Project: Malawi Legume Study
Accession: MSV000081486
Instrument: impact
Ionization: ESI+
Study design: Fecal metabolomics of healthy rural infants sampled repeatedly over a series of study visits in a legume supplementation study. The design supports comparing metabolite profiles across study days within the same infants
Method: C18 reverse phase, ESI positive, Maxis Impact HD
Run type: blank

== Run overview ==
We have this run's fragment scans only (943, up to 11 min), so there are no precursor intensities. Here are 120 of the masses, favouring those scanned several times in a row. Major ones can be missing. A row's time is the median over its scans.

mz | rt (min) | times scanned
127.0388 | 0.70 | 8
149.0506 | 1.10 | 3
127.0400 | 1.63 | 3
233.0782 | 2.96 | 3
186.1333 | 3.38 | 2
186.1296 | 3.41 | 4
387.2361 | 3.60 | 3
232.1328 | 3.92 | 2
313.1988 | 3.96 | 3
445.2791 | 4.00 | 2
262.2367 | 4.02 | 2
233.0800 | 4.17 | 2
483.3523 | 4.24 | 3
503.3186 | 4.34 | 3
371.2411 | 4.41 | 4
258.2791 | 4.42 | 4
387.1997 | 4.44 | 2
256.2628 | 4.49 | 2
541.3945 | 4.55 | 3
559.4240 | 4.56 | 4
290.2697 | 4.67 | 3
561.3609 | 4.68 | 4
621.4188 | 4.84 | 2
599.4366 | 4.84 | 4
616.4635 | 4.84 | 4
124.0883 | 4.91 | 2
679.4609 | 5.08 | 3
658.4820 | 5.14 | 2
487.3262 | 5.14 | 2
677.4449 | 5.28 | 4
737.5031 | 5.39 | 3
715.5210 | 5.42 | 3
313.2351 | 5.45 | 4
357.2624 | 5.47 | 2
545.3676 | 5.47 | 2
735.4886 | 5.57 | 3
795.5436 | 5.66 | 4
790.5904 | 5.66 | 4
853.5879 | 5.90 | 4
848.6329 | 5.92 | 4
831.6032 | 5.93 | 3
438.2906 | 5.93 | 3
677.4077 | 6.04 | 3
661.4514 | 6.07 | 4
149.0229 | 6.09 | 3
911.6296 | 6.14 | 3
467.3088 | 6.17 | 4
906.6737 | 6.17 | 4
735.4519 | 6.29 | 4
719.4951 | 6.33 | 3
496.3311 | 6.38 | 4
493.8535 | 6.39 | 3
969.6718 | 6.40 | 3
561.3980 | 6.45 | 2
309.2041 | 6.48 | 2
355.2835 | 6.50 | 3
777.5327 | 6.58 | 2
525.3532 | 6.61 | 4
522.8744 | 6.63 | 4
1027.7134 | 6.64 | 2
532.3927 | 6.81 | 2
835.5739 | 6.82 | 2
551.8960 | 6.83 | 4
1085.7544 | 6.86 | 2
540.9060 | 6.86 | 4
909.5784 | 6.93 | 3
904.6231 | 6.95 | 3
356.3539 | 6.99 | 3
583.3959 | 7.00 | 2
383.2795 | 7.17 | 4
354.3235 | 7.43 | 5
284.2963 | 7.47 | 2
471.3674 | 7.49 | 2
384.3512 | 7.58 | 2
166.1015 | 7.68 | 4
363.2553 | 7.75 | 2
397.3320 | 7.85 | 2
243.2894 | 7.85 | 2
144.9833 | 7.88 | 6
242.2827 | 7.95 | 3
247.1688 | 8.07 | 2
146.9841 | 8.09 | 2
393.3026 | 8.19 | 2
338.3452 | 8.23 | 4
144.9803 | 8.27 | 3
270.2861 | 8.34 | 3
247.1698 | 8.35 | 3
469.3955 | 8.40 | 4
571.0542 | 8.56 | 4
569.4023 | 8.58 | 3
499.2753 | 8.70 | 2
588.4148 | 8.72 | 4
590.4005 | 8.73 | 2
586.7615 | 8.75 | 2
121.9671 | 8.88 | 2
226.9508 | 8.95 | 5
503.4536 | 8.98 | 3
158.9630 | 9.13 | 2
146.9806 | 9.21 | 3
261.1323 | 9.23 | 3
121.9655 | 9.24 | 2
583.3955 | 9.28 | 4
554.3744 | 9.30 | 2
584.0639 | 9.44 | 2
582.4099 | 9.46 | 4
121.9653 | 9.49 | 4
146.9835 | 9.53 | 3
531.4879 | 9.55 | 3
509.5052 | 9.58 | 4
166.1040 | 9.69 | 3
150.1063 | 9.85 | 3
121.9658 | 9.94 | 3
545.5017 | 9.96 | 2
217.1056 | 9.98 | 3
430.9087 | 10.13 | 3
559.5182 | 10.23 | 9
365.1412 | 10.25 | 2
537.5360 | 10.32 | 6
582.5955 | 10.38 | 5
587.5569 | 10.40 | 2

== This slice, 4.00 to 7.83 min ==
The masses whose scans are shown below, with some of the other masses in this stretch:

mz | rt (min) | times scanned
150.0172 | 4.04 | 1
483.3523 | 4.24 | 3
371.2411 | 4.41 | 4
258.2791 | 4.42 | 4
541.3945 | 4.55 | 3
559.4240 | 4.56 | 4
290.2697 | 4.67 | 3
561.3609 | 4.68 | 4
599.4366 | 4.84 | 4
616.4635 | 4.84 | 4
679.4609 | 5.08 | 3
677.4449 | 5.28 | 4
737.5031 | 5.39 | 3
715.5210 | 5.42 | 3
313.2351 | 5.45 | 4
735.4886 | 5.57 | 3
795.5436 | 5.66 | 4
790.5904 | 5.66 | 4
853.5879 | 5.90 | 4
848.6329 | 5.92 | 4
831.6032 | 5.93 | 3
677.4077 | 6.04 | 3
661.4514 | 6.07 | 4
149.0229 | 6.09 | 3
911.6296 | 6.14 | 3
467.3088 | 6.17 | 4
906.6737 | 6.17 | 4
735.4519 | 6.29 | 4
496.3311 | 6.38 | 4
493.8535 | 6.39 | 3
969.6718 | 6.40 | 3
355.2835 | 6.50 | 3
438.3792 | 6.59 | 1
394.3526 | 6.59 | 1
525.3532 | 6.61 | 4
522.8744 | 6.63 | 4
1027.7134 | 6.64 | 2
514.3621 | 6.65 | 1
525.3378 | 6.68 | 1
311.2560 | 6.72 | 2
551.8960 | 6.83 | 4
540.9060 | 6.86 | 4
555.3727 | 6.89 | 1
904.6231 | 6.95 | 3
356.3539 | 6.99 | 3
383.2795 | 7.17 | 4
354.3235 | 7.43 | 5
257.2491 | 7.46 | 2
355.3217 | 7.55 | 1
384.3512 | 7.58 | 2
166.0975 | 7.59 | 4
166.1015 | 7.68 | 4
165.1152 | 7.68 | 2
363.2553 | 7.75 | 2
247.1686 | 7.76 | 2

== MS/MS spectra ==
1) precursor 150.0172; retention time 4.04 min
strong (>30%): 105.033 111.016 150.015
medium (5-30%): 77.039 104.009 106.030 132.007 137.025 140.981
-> Precursor loses H2O to 132.007.

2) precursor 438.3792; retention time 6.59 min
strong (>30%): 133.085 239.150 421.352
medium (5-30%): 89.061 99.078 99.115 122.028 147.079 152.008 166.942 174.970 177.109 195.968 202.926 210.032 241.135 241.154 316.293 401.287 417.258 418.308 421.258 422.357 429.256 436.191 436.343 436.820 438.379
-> Ion formula probably C23H52NO6+. Confidence 0.57.
Annotated peaks: 438.379 = precursor; 421.352 = C23H49O6+ (NH3 lost); 239.150 = C10H23O6+ (C13H29N lost)
Possible structures for C23H48O6 [M+NH4]+ (probability): 2-[2-[2-[2-(2-tridecoxyethoxy)ethoxy]ethoxy]ethoxy]ethanol, CCCCCCCCCCCCCOCCOCCOCCOCCOCCO 0.12; not listed 0.88

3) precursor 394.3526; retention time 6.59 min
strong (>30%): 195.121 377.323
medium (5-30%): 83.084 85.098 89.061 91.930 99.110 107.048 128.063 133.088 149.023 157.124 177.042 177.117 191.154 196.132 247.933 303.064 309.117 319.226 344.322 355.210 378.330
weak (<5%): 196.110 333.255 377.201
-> Composition C21H48NO5+; not identified further. A better scan would help confirm this.

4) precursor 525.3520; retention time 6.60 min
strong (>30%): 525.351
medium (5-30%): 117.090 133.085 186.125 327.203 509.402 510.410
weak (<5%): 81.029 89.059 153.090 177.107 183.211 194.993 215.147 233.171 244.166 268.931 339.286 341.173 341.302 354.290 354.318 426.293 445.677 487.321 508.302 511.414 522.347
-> Ion formula probably C31H50NaO5+. This ion alone may not settle the call.

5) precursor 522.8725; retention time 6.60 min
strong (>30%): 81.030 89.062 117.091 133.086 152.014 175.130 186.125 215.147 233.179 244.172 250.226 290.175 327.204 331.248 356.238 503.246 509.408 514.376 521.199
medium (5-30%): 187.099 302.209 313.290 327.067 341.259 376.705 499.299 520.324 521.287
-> Not annotated.

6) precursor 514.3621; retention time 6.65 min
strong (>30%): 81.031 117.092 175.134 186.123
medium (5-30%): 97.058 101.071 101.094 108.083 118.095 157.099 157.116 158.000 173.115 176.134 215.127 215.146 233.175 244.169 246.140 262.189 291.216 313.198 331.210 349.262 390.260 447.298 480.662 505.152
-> Low-mass fragments fit 117.092 C6H13O2+, 101.071 C4H9N2O+.

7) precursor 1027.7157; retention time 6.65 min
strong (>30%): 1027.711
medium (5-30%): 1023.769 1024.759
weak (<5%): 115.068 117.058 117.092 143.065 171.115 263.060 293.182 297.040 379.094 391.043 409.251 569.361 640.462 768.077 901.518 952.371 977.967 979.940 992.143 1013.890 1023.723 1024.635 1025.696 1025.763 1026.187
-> Ion formula probably C51H104NaO18+. This ion alone may not settle the call.

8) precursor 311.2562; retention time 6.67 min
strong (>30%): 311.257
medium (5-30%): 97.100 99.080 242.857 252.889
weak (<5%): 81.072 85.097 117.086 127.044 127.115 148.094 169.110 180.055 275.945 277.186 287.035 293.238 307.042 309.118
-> Ion formula probably C19H35O3+. A better scan would help confirm this.

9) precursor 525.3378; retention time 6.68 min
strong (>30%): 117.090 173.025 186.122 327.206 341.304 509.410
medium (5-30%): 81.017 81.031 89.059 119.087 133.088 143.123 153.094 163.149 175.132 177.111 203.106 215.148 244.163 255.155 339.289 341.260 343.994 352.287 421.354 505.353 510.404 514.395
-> Low-mass fragments fit 163.149 C12H19+, 119.087 C9H11+, 89.059 C4H9O2+. Commonly read as 89.059 (polyethylene glycol unit), though other structures fit.

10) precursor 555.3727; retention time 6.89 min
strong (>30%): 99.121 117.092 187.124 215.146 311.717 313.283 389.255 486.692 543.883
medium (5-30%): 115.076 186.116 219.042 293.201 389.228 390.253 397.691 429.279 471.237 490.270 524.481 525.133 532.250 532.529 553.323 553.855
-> Low-mass fragments fit 117.092 C6H13O2+, 115.076 C6H11O2+.

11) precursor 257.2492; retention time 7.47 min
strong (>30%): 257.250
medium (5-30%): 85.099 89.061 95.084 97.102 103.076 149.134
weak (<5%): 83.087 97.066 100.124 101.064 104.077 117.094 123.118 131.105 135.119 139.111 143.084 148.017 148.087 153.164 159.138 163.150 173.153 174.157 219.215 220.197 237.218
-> Ion formula probably C16H33O2+.

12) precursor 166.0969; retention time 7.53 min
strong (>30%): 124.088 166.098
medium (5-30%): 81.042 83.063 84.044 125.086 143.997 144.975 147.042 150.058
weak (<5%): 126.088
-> Ion formula probably C8H12N3O+. A better scan would help confirm this.

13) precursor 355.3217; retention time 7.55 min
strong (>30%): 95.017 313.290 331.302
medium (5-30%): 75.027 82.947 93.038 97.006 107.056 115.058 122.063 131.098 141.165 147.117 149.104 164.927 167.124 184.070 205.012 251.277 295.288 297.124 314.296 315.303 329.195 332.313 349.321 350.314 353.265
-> Low-mass fragments fit 147.117 C11H15+, 141.165 C10H21+.

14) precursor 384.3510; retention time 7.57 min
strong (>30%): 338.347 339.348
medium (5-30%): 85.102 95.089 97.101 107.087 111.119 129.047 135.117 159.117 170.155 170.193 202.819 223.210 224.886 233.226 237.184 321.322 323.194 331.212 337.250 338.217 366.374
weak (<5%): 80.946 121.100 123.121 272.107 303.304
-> Composition C23H46NO3+; not identified further. A better scan would help confirm this.

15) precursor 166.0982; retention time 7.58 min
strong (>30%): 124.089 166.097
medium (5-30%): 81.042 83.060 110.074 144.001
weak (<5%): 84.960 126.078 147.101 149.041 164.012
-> Ion formula probably C8H12N3O+. A better scan would help confirm this.

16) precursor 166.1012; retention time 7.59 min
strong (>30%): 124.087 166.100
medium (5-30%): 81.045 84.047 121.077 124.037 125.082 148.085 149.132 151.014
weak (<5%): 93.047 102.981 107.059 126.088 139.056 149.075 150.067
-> No confident match or formula.

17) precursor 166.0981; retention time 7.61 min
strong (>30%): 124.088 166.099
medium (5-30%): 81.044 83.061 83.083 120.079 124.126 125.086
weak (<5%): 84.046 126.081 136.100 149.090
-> Precursor loses C2H2O to 124.088. Low-mass fragments fit 83.061 C4H7N2+. Candidate ion formulas, none certain: C8H12N3O+ 0.19.

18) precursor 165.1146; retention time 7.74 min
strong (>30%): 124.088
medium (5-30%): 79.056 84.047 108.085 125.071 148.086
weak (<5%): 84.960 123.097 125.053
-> Candidate ion formulas, none certain: C8H13N4+ 0.76. Assuming C8H13N4+: fragment formulas: 148.086 C8H10N3+, 124.088 C6H10N3+.

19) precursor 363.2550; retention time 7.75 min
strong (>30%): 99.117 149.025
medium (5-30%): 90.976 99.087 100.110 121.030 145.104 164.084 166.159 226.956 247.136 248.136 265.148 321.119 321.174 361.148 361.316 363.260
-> Ion formula probably C22H35O4+.

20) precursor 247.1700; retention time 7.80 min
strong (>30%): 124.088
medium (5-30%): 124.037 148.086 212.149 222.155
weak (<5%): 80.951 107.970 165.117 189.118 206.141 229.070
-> Ion formula probably C16H23O2+. A better scan would help confirm this. Confidence 0.82.

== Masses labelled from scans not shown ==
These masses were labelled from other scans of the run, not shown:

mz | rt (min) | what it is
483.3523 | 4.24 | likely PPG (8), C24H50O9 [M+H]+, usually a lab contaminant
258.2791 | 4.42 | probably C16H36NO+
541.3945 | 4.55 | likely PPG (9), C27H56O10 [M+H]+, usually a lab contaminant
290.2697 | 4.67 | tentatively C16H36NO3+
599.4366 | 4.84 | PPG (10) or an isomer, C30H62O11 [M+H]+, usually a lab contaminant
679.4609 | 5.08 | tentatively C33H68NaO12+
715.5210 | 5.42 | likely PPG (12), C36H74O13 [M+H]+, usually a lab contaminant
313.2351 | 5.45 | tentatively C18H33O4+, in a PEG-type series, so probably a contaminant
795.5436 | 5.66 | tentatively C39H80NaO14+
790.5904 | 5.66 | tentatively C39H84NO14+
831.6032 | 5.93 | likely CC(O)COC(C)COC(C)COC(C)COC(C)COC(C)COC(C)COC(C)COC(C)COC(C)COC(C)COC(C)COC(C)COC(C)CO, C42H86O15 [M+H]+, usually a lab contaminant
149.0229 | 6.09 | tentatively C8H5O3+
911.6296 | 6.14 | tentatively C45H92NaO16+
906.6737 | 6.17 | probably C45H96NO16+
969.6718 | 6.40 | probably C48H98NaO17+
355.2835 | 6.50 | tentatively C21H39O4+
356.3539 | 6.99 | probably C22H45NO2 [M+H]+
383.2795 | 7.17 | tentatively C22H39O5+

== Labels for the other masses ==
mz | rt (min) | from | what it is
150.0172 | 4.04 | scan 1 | unknown
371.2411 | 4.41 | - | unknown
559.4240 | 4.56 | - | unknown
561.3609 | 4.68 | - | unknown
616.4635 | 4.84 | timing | probably [M+NH4]+ of the molecule that gives 599.4366 (PPG (10) or an isomer), usually a lab contaminant
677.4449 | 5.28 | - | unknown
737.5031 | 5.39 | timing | probably [M+Na]+ of the molecule that gives 715.5210 (likely PPG (12)), usually a lab contaminant
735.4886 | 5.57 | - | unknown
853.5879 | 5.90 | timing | probably [M+Na]+ of the molecule that gives 831.6032 (C42H86O15), usually a lab contaminant
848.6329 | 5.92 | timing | probably [M+NH4]+ of the molecule that gives 831.6032 (C42H86O15), usually a lab contaminant
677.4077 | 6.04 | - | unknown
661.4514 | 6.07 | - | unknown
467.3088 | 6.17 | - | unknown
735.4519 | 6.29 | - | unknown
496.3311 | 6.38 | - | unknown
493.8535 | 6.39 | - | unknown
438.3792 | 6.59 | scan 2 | tentatively C23H52NO6+
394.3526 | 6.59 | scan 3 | probably C21H48NO5+
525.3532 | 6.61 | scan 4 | tentatively C31H50NaO5+
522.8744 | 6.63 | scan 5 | unknown
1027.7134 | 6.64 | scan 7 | tentatively C51H104NaO18+
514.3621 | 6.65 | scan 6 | unknown
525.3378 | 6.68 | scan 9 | unknown
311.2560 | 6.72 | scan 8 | tentatively C19H35O3+
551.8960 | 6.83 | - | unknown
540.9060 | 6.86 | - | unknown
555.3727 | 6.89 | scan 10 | unknown
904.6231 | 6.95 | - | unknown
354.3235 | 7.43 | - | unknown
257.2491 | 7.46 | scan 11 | tentatively C16H33O2+
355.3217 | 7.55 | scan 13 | unknown
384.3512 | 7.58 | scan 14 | probably C23H46NO3+
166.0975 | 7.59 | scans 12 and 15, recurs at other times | tentatively C8H12N3O+ (perhaps background, or a peak's tail)
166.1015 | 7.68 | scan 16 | unknown
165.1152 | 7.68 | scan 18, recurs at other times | unknown (perhaps background, or a peak's tail)
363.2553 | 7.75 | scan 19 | tentatively C22H35O4+
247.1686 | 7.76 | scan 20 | tentatively C16H23O2+

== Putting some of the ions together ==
- At 4.84 min, 2 masses probably come from one molecule, PPG (10) or an isomer (C30H62O11), usually a lab contaminant: 599.4366 [M+H]+ and 616.4635 [M+NH4]+.
- At 5.42 min, 2 masses probably come from one molecule, likely PPG (12) (C36H74O13), usually a lab contaminant: 715.5210 [M+H]+ and 737.5031 [M+Na]+.
- At 5.93 min, 3 masses probably come from one molecule, likely CC(O)COC(C)COC(C)COC(C)COC(C)COC(C)COC(C)COC(C)COC(C)COC(C)COC(C)COC(C)COC(C)COC(C)CO (C42H86O15), usually a lab contaminant: 831.6032 [M+H]+, 853.5879 [M+Na]+ and 848.6329 [M+NH4]+.